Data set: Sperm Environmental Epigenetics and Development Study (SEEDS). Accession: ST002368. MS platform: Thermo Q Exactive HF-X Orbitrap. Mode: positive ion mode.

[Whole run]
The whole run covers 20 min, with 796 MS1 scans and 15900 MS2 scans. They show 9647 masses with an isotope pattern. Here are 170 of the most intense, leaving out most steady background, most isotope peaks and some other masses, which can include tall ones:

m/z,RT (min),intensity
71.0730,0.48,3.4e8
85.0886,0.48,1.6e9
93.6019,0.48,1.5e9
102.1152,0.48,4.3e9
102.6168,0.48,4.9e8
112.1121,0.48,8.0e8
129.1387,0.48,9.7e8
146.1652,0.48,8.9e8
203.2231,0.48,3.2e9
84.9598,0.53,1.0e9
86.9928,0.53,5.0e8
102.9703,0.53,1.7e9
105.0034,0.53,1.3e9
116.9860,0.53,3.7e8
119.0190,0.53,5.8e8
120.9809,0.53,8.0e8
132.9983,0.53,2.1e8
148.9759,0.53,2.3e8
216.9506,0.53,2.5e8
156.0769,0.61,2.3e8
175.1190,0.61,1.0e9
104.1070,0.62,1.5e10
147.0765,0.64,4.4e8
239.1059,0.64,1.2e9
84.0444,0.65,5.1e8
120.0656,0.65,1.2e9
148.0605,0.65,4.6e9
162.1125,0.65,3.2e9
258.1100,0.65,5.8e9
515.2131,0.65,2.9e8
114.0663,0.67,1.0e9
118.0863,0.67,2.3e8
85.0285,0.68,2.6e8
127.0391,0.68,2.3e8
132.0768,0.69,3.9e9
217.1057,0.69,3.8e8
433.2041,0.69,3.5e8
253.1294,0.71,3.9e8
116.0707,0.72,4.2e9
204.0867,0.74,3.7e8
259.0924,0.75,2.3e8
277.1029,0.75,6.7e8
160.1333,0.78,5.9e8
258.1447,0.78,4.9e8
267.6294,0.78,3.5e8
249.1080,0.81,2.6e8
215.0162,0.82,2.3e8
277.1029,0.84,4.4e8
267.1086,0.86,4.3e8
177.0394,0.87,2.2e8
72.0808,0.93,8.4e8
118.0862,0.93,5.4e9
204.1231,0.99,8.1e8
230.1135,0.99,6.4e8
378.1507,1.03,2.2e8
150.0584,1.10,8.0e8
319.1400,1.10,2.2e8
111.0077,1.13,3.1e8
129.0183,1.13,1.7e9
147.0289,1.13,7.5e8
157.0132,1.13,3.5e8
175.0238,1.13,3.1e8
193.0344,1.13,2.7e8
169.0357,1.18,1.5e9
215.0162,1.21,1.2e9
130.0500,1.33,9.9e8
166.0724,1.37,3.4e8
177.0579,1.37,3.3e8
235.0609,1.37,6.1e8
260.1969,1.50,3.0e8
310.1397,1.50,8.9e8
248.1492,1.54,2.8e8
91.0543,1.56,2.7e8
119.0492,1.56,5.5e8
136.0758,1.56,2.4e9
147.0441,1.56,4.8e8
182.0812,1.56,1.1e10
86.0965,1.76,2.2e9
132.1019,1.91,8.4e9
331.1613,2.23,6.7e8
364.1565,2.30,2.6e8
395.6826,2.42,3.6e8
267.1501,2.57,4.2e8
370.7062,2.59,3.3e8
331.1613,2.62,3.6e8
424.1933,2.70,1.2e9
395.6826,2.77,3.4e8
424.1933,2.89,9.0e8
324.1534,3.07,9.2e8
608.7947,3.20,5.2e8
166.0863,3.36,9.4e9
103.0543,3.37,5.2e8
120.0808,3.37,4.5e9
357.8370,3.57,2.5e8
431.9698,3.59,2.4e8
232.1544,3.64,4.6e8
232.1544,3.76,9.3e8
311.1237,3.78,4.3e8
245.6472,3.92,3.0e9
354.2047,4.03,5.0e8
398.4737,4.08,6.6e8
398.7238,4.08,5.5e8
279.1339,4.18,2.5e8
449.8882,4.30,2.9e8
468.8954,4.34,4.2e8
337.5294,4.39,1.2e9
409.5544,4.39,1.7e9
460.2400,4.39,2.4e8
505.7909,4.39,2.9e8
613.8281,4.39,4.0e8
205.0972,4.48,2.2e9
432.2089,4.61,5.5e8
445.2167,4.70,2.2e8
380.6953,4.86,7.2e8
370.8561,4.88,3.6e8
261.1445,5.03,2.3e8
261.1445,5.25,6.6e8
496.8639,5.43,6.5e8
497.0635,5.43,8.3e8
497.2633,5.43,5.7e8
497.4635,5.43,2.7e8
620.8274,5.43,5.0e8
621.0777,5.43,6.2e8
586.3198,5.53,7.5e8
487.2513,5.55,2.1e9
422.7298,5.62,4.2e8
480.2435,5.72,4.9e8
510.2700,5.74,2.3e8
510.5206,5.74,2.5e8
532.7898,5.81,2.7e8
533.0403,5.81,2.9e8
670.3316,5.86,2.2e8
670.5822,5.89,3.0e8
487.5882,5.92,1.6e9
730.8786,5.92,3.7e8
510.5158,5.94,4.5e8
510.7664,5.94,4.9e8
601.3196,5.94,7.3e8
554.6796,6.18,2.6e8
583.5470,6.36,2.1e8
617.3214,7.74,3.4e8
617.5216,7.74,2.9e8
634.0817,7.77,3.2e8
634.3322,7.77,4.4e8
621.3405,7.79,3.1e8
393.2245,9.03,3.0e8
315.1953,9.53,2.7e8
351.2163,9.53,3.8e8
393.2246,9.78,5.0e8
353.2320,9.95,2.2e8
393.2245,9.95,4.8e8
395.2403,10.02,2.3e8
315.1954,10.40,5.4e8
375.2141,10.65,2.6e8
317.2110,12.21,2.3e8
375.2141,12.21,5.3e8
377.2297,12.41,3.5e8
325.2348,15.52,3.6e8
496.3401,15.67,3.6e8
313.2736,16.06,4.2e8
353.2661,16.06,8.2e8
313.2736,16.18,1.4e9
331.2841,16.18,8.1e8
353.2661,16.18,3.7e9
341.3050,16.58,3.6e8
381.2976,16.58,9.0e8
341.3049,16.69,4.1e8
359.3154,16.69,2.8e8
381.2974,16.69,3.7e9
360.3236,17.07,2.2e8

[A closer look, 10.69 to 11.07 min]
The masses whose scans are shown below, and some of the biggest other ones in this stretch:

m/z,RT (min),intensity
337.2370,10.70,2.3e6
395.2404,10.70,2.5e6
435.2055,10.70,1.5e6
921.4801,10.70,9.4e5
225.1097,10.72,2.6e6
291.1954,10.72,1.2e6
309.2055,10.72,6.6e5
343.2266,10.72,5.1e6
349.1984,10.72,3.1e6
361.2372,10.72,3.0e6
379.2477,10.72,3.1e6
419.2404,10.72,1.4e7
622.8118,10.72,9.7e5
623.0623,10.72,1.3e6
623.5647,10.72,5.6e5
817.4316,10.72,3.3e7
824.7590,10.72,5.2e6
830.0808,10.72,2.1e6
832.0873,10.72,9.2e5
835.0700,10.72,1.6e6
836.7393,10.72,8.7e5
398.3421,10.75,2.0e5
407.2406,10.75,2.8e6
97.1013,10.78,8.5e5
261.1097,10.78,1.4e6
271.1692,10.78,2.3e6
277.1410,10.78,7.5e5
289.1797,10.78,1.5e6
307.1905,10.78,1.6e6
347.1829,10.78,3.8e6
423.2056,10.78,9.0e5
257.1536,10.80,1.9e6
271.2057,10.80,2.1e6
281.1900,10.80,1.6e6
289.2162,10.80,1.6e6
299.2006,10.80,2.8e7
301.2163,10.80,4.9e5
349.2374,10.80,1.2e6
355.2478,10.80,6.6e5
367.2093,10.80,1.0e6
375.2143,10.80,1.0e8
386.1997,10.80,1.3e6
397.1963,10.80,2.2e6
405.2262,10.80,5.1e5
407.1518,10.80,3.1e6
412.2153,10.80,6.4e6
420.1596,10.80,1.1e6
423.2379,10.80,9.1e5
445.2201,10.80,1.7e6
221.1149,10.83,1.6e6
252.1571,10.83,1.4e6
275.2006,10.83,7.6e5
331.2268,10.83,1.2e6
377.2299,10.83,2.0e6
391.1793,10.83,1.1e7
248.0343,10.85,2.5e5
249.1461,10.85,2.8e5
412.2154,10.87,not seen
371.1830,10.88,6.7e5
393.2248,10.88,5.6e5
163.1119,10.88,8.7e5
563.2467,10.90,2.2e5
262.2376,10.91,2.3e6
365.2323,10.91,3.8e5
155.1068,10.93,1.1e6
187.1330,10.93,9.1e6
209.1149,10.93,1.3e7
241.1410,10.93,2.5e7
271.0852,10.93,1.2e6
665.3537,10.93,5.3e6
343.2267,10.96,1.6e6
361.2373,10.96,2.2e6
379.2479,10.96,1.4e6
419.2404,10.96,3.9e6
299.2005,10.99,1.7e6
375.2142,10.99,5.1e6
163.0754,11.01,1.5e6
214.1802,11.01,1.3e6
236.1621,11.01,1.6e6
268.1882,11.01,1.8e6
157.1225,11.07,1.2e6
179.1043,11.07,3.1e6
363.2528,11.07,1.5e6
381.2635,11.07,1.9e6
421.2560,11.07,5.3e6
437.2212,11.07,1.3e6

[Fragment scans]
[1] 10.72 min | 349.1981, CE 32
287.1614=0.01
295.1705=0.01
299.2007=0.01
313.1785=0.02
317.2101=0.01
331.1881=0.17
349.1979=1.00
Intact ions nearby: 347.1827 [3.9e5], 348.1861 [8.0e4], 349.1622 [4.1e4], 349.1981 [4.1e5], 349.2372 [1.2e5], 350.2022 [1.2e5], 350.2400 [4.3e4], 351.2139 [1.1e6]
Ion C18H30NaO5+, likely [M+Na]+ of C18H30O5; structure open. Estimated probability 0.77.
Peak formulas, by exact mass: 287.1614 C16H24NaO3+ (C2H6O2 lost); 331.1881 C18H28NaO4+ (H2O lost); 349.1979 C18H30NaO5+ (precursor)
Ranked candidates for C18H30O5 [M+Na]+: 2,3-Dinor-PGE1, CCCCCC(O)C=CC1C(O)CC(=O)C1CCCCC(=O)O: 7%; 16-E1c-PhytoP, CCC(O)C=CC1C(O)CC(=O)C1CCCCCCCC(=O)O: 5%; none of these: 88%

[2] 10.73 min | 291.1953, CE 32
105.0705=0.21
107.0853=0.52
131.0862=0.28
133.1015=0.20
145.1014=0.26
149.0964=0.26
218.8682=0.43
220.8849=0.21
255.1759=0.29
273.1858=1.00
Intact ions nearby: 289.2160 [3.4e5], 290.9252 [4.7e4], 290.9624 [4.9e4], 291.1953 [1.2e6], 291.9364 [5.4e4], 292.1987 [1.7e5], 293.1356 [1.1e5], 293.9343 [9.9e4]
Losses from the precursor: H2O to 273.1858. Fragments with one fitting formula: 149.0964 C10H13O+, 145.1014 C11H13+, 133.1015 C10H13+, 131.0862 C10H11+, 107.0853 C8H11+, 105.0705 C8H9+.

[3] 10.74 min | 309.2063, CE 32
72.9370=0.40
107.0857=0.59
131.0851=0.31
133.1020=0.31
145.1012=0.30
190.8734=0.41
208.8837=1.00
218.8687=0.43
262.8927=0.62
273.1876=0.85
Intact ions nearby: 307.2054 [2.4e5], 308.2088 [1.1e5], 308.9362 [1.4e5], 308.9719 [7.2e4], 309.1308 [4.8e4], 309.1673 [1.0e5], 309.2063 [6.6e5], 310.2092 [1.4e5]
Fragments with one fitting formula: 145.1012 C11H13+, 131.0851 C10H11+, 107.0857 C8H11+.

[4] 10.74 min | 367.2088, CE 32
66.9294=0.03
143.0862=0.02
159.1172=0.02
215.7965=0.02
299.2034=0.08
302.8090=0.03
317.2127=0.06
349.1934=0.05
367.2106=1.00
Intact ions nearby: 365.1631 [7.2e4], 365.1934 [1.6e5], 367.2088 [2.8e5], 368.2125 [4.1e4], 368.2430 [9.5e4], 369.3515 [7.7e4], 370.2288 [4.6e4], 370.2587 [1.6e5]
Ion formula probably C18H32NaO6+. Another ion of the same compound would help confirm this.

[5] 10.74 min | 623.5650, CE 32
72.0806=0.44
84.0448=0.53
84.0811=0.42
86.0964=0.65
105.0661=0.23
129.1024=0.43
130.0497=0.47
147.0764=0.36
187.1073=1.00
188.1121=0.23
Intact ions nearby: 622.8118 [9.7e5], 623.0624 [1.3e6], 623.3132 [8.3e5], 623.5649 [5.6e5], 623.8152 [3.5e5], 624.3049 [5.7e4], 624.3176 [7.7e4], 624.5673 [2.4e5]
Fragments with one fitting formula: 147.0764 C5H11N2O3+, 130.0497 C5H8NO3+, 129.1024 C6H13N2O+, 105.0661 C3H9N2O2+, 86.0964 C5H12N+, 84.0811 C5H10N+, 84.0448 C4H6NO+, 72.0806 C4H10N+. Commonly read as 86.0964 (leucine or isoleucine immonium), 84.0811 (lysine or pipecolate immonium), 84.0448 (glutamate or glutamine fragment), though other structures fit. The spectrum may be mixed.

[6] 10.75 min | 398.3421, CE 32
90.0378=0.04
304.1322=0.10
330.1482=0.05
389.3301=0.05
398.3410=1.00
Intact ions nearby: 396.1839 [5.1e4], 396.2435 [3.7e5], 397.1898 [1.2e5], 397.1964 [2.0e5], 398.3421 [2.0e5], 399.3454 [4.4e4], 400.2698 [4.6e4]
Ion formula probably C27H44NO+.

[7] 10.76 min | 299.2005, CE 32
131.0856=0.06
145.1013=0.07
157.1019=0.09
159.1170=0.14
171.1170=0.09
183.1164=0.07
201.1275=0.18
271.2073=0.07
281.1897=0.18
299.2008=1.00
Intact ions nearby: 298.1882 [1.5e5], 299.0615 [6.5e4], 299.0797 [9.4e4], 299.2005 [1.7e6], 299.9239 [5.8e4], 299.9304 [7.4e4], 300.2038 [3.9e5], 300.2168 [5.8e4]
The ion is C20H27O2+. Estimated probability 1.00.
Peak formulas, by exact mass: 131.0856 C10H11+; 145.1013 C11H13+; 157.1019 C12H13+; 159.1170 C12H15+; 171.1170 C13H15+; 183.1164 C14H15+; 201.1275 C14H17O+ (C6H10O lost); 281.1897 C20H25O+ (H2O lost); 299.2008 C20H27O2+ (precursor)

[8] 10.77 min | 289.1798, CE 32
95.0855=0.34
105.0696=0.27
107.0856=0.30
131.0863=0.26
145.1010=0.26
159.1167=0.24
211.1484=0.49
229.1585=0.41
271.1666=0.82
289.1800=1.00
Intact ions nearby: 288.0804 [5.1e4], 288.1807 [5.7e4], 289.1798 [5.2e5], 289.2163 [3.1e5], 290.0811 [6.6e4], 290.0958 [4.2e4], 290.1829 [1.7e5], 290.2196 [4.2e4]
The ion is C18H25O3+. Estimated probability 0.99.
Peak formulas, by exact mass: 95.0855 C7H11+; 105.0696 C8H9+; 107.0856 C8H11+; 131.0863 C10H11+; 145.1010 C11H13+; 159.1167 C12H15+; 211.1484 C16H19+ (C2H6O3 lost); 229.1585 C16H21O+ (C2H4O2 lost); 289.1800 C18H25O3+ (precursor)

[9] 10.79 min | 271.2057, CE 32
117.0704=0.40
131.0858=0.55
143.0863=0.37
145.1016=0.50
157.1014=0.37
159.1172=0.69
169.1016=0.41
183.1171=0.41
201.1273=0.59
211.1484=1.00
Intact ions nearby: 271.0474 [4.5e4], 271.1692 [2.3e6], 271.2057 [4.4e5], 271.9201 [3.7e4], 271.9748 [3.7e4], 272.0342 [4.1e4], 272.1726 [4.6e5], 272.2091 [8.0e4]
The ion is C19H27O+. Estimated probability 1.00.
Peak formulas, by exact mass: 117.0704 C9H9+; 131.0858 C10H11+; 143.0863 C11H11+; 145.1016 C11H13+; 157.1014 C12H13+; 159.1172 C12H15+; 169.1016 C13H13+; 183.1171 C14H15+ (C5H12O lost); 201.1273 C14H17O+ (C5H10 lost); 211.1484 C16H19+ (C3H8O lost)

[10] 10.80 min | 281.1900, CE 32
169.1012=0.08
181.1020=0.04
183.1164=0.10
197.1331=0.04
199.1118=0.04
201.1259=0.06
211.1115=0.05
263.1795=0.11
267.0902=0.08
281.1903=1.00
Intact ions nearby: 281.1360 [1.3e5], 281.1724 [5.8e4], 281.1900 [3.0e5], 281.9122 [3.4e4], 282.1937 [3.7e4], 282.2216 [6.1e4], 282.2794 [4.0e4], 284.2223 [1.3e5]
The ion is C20H25O+. Estimated probability 0.99.
Peak formulas, by exact mass: 169.1012 C13H13+; 181.1020 C14H13+; 183.1164 C14H15+ (C6H10O lost); 197.1331 C15H17+ (C5H8O lost); 199.1118 C14H15O+ (C6H10 lost); 211.1115 C15H15O+ (C5H10 lost); 263.1795 C20H23+ (H2O lost); 281.1903 C20H25O+ (precursor)

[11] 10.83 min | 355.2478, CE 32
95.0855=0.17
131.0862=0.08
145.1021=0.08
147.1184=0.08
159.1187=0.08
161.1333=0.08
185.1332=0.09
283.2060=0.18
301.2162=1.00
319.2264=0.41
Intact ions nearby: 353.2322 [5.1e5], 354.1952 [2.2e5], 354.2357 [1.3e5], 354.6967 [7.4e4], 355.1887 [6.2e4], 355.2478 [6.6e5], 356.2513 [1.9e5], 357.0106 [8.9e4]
The ion is C20H35O5+. Estimated probability 1.00.
Peak formulas, by exact mass: 95.0855 C7H11+; 131.0862 C10H11+; 145.1021 C11H13+; 161.1333 C12H17+; 185.1332 C14H17+; 283.2060 C20H27O+; 301.2162 C20H29O2+ (3 H2O lost); 319.2264 C20H31O3+ (2 H2O lost)
Ranked candidates for C20H34O5 [M+H]+: CC1CCC2(CO)C(C(=O)O)=CCCC2C1(C)CCC(CO)CCO: 6%; dinoprost, CCCCCC(O)C=CC1C(O)CC(O)C1CC=CCCCC(=O)O: 5%; none of these: 89%

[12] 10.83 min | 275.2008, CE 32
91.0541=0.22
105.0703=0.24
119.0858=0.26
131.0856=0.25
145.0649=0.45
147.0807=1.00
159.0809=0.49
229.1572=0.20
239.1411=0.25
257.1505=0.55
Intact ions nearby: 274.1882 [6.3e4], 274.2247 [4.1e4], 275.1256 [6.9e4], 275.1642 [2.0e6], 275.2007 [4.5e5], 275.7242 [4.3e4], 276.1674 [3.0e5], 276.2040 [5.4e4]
The ion is C18H27O2+. Estimated probability 1.00.
Peak formulas, by exact mass: 91.0541 C7H7+; 105.0703 C8H9+; 119.0858 C9H11+; 131.0856 C10H11+; 145.0649 C10H9O+; 147.0807 C10H11O+; 159.0809 C11H11O+

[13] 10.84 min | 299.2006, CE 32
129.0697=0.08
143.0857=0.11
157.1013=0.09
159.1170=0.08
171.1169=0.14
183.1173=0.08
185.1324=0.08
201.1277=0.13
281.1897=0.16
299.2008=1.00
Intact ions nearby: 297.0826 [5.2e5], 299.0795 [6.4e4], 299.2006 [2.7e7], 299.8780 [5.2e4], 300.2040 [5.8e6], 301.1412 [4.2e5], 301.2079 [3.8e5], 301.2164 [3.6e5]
The ion is C20H27O2+. Estimated probability 1.00.
Peak formulas, by exact mass: 129.0697 C10H9+; 143.0857 C11H11+; 157.1013 C12H13+; 159.1170 C12H15+; 171.1169 C13H15+; 183.1173 C14H15+; 185.1324 C14H17+; 201.1277 C14H17O+ (C6H10O lost); 281.1897 C20H25O+ (H2O lost); 299.2008 C20H27O2+ (precursor)

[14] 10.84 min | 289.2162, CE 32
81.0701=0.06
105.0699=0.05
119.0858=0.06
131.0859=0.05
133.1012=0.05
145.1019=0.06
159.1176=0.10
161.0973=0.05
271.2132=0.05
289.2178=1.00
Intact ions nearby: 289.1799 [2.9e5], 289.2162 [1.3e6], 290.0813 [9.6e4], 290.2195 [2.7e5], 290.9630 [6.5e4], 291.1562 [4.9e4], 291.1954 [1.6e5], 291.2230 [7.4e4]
The ion is C19H29O2+. Estimated probability 1.00.
Peak formulas, by exact mass: 81.0701 C6H9+; 105.0699 C8H9+; 119.0858 C9H11+; 131.0859 C10H11+; 133.1012 C10H13+; 145.1019 C11H13+; 159.1176 C12H15+; 289.2178 C19H29O2+ (precursor)

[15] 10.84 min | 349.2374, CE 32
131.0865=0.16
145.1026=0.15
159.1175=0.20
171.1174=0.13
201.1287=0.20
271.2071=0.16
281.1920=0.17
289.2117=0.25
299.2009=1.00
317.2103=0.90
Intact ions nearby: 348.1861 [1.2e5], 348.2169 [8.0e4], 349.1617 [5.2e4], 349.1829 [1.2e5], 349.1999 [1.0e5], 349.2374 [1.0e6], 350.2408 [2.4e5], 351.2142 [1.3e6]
The ion is C21H33O4+. Estimated probability 1.00.
Peak formulas, by exact mass: 131.0865 C10H11+; 159.1175 C12H15+; 171.1174 C13H15+; 299.2009 C20H27O2+; 317.2103 C20H29O3+ (CH4O lost)

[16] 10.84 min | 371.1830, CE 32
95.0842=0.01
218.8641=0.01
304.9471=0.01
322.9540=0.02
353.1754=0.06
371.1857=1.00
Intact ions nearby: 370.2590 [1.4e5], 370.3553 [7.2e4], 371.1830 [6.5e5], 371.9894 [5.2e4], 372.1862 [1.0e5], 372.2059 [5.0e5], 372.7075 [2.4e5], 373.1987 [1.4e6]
Ion formula probably C22H27O5+. Estimated probability 0.60.
Peak formulas, by exact mass: 353.1754 C22H25O4+ (H2O lost); 371.1857 C22H27O5+ (precursor)
Ranked candidates for C22H26O5 [M+H]+: Calanolide A, CCCc1cc(=O)oc2c3c(c4c(c12)OC(C)(C)C=C4)OC(C)C(C)C3O: 10%; none of these: 90%

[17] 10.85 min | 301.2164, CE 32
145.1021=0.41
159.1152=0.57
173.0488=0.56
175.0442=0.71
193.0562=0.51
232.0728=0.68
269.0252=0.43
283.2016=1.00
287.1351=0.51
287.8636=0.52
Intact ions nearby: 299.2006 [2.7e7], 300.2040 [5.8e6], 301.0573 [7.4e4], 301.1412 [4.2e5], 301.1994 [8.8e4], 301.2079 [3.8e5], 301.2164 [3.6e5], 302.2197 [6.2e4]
Comes out with scan 11, which has this ion among its fragments, so it may be a piece broken off in the ion source. From this scan alone: Not annotated. The spectrum may be mixed.

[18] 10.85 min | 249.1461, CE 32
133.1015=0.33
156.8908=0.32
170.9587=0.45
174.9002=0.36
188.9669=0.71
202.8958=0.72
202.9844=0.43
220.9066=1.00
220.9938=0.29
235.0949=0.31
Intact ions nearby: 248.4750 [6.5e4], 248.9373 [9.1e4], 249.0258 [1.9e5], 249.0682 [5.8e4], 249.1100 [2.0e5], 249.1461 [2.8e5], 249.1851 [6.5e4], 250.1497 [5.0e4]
Likely inorganic or metal-containing ion. Estimated probability 0.80. The spectrum may be mixed.

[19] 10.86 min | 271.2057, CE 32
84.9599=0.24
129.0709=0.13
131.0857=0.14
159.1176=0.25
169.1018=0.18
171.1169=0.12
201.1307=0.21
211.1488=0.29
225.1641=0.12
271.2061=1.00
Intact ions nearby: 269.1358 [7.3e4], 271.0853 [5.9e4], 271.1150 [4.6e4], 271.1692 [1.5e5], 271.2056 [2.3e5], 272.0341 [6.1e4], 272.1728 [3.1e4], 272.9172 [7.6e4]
The ion is C19H27O+. Estimated probability 1.00.
Peak formulas, by exact mass: 129.0709 C10H9+; 131.0857 C10H11+; 159.1176 C12H15+; 169.1018 C13H13+; 171.1169 C13H15+; 211.1488 C16H19+ (C3H8O lost); 225.1641 C17H21+ (C2H6O lost); 271.2061 C19H27O+ (precursor)

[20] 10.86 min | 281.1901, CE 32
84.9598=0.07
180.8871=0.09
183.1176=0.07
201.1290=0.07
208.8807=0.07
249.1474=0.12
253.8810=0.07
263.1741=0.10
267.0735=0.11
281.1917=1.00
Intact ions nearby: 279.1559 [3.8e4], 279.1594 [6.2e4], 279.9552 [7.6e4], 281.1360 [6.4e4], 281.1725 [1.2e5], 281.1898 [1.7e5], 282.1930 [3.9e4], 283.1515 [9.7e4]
The ion is C20H25O+. This scan alone may not settle the call. The spectrum may be mixed.

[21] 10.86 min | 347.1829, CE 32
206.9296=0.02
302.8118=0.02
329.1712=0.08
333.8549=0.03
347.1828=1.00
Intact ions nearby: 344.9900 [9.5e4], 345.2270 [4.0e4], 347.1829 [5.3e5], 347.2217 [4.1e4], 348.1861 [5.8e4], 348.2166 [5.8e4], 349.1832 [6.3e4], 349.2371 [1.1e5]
Ion formula probably C18H28NaO5+. This scan alone may not settle the call.

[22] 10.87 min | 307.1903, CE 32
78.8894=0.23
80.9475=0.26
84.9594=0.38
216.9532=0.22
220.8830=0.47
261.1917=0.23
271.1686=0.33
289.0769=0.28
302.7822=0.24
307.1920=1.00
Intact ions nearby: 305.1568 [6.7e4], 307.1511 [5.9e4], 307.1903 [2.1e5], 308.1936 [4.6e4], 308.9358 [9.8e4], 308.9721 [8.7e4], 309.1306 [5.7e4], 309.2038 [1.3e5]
The ion is C18H27O4+. This scan alone may not settle the call. Much of the strong signal is not assigned to this ion.

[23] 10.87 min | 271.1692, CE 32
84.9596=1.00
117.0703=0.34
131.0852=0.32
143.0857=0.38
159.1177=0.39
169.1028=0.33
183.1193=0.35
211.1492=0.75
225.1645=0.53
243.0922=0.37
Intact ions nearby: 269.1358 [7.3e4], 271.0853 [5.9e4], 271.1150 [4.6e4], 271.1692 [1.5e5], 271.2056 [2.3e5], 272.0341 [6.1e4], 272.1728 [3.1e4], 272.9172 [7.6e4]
Appears at about the same time as scan 22, whose fragments include this mass, so it may be a piece formed before the scan. Without that clue: Losses from the precursor: CH2O2 to 225.1645, C2H4O2 to 211.1492. Fragments with one fitting formula: 143.0857 C11H11+, 131.0852 C10H11+, 117.0703 C9H9+. The spectrum may be mixed.

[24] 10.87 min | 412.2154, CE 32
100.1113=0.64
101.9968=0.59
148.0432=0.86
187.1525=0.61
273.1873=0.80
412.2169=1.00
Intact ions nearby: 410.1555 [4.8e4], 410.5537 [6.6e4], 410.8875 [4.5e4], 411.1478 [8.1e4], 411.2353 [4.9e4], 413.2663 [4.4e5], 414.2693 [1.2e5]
Ion C21H34NO5S+, likely [M+H]+ of C21H33NO5S; structure open. This scan alone may not settle the call. Estimated probability 0.71.
Peak formulas, by exact mass: 100.1113 C6H14N+; 148.0432 C5H10NO2S+; 187.1525 C11H23S+; 412.2169 C21H34NO5S+ (precursor)

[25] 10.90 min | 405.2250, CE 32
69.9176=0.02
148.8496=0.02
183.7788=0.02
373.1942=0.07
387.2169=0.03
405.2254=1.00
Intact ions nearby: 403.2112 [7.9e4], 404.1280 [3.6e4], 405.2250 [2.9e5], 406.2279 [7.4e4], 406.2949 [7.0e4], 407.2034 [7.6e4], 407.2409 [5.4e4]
Ion formula probably C21H34NaO6+. This scan alone may not settle the call.

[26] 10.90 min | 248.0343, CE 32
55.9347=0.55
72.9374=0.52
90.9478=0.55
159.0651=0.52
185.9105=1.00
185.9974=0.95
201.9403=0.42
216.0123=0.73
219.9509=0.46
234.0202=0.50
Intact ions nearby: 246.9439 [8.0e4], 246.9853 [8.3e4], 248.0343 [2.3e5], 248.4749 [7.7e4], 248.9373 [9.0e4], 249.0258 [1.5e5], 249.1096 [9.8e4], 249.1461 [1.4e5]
Likely inorganic or metal-containing ion. Estimated probability 0.80.

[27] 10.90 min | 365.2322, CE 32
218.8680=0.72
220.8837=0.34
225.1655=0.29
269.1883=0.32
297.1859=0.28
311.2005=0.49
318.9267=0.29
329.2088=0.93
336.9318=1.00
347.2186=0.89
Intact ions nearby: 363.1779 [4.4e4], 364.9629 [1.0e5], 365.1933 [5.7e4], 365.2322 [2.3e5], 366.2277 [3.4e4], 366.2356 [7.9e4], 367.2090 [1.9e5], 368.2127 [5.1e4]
The ion is C21H33O5+. This scan alone may not settle the call.

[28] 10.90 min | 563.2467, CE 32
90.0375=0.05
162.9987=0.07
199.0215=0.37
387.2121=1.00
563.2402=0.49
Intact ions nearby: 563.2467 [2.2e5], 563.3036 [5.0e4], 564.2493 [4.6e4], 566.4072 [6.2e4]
The ion is C27H40NaO11+. This scan alone may not settle the call.

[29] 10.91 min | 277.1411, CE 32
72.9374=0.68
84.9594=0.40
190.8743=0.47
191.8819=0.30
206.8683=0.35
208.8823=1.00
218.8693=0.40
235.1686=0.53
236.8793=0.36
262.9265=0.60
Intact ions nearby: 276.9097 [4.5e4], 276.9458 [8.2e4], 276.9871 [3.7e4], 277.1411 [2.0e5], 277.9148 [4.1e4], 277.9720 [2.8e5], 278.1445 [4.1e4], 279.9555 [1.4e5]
Likely inorganic or metal-containing ion. Estimated probability 0.80.

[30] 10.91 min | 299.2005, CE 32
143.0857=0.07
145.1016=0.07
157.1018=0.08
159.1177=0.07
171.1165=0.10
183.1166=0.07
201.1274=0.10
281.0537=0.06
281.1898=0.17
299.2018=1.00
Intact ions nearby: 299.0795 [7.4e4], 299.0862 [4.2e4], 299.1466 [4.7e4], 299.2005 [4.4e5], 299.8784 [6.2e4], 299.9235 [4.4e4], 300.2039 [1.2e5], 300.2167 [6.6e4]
The ion is C20H27O2+. Estimated probability 1.00.
Peak formulas, by exact mass: 143.0857 C11H11+; 145.1016 C11H13+; 157.1018 C12H13+; 159.1177 C12H15+; 171.1165 C13H15+; 183.1166 C14H15+; 201.1274 C14H17O+ (C6H10O lost); 281.1898 C20H25O+ (H2O lost); 299.2018 C20H27O2+ (precursor)
Ranked candidates for C20H30O4 [M+H-2H2O]+: Prostaglandin J2, CCCCCC(O)C=CC1C(=O)C=CC1CC=CCCCC(=O)O: 12%; none of these: 88%

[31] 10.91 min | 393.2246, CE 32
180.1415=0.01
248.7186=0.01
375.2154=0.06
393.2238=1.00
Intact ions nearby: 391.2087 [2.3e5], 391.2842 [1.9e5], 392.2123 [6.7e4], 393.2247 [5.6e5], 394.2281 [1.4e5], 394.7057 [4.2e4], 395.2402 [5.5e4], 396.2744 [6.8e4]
The ion is C20H34NaO6+. Estimated probability 0.92.
Peak formulas, by exact mass: 375.2154 C20H32NaO5+ (H2O lost); 393.2238 C20H34NaO6+ (precursor)
Ranked candidates for C20H34O6 [M+Na]+: 6-keto-PGF1a, CCCCCC(O)C=CC1C(O)CC(O)C1CC(=O)CCCCC(=O)O: 34%; grayanotoxin III, CC1(O)CC23CC(O)C4(O)C(CC(O)C4(C)C)C(C)(O)C2CCC1C3O: 6%; Kalmanol, CC1(O)CC2(O)CC(O)C3(O)C(CC(O)C3(C)C)C(C)(O)C3CCC1C32: 4%; none of these: 56%

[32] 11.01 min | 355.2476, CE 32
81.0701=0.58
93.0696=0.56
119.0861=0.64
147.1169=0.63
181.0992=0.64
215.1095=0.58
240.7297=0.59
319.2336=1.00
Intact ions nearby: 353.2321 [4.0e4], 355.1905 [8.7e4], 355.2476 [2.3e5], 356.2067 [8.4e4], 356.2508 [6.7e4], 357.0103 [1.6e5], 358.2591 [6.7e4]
The ion is C20H35O5+. This scan alone may not settle the call.

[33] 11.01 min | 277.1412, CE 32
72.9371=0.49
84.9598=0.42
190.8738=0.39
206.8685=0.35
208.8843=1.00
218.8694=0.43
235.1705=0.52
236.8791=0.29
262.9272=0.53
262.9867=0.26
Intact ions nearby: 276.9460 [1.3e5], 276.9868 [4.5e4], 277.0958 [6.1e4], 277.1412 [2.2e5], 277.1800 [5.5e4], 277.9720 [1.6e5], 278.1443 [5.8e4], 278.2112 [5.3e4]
Likely inorganic or metal-containing ion. Estimated probability 0.80. The spectrum may be mixed.

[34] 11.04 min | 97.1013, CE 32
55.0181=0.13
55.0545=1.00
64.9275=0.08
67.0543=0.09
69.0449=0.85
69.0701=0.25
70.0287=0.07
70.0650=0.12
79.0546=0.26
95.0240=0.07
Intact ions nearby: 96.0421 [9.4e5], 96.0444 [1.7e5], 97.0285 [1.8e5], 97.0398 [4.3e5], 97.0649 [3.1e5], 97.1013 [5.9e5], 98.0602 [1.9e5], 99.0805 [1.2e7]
Losses from the precursor: C3H6 to 55.0545. Fragments with one fitting formula: 69.0701 C5H9+, 67.0543 C5H7+, 55.0545 C4H7+. The spectrum may be mixed.

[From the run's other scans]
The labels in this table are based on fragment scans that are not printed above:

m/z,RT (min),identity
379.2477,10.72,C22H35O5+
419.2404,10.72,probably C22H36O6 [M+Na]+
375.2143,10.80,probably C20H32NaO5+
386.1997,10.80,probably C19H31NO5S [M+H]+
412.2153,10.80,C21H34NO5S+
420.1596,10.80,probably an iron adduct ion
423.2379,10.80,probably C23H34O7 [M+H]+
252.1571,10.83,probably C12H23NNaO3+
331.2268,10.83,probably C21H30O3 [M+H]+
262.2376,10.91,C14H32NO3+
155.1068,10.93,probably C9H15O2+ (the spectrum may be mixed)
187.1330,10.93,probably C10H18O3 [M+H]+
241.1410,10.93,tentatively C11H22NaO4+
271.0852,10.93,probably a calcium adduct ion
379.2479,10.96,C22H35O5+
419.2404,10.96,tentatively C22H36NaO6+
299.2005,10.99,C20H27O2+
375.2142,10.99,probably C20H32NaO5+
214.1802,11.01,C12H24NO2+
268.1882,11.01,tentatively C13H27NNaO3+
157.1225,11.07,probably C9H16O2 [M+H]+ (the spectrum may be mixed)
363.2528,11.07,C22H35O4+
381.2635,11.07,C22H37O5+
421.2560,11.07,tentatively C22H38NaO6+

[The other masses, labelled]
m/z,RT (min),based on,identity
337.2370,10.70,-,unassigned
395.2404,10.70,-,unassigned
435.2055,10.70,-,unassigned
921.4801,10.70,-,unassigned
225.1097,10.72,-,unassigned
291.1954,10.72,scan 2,unassigned
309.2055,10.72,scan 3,unassigned
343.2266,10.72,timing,probably [M+H-2H2O]+ of the molecule that gives 379.2477 (C22H34O5)
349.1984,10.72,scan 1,probably C18H30O5 [M+Na]+
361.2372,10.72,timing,probably [M+H-H2O]+ of the molecule that gives 379.2477 (C22H34O5)
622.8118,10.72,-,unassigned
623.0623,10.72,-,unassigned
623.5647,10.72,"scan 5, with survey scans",probably an isotope peak of 623.0623
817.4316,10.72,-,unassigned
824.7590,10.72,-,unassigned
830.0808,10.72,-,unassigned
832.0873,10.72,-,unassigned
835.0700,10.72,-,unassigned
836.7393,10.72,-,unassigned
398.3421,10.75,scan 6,tentatively C27H44NO+
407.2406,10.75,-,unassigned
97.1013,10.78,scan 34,unassigned
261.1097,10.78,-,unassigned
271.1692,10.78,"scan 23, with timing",probably an in-source fragment of the molecule that gives 307.1905 (C18H27O4+)
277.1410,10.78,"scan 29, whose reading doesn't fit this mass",unassigned
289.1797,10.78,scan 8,C18H25O3+
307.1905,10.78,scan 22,probably C18H27O4+ (the spectrum may be mixed)
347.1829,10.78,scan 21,tentatively C18H28NaO5+
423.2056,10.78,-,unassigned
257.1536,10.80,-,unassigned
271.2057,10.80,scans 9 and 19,C19H27O+
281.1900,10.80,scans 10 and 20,C20H25O+
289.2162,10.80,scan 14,C19H29O2+
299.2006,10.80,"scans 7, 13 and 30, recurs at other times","C20H27O2+ (perhaps background, or a peak's tail)"
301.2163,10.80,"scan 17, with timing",probably an in-source fragment of the molecule that gives 355.2478 (C20H35O5+)
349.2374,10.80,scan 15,C21H33O4+
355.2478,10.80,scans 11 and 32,C20H35O5+
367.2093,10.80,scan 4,tentatively C18H32NaO6+
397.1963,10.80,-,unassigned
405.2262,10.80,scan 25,tentatively C21H34NaO6+
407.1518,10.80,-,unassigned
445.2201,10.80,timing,probably [M+Na]+ of the molecule that gives 423.2379 (C23H34O7)
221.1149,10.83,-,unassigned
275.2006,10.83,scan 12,C18H27O2+
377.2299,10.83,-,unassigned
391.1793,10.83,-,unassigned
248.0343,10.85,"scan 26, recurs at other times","probably an inorganic or metal-containing ion (perhaps background, or a peak's tail)"
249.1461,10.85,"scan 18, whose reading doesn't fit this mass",unassigned
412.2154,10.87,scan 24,"probably C21H33NO5S [M+H]+ (not in the survey scan, so doubtful)"
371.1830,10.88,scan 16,tentatively C22H27O5+
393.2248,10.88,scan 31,C20H34NaO6+
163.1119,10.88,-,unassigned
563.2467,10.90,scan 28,probably C27H40NaO11+
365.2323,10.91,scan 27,probably C21H33O5+
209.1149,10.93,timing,probably [M+Na]+ of the molecule that gives 187.1330 (C10H18O3)
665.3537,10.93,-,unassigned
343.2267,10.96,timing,probably [M+H-2H2O]+ of the molecule that gives 379.2479 (C22H34O5)
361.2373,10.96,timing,probably [M+H-H2O]+ of the molecule that gives 379.2479 (C22H34O5)
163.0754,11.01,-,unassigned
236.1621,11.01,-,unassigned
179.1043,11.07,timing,probably [M+Na]+ of the molecule that gives 157.1225 (C9H16O2)
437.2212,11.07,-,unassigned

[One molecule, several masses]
- At 10.72 min, 3 masses probably come from one molecule, C22H34O5: 379.2477 [M+H]+, 361.2372 [M+H-H2O]+ and 343.2266 [M+H-2H2O]+.
- At 10.80 min, 2 masses probably come from one molecule, C23H34O7: 423.2379 [M+H]+ and 445.2201 [M+Na]+.
- At 10.93 min, 2 masses probably come from one molecule, C10H18O3: 187.1330 [M+H]+ and 209.1149 [M+Na]+.
- At 10.96 min, 3 masses probably come from one molecule, C22H34O5: 379.2479 [M+H]+, 361.2373 [M+H-H2O]+ and 343.2267 [M+H-2H2O]+.
- At 11.07 min, 2 masses probably come from one molecule, C9H16O2: 157.1225 [M+H]+ and 179.1043 [M+Na]+.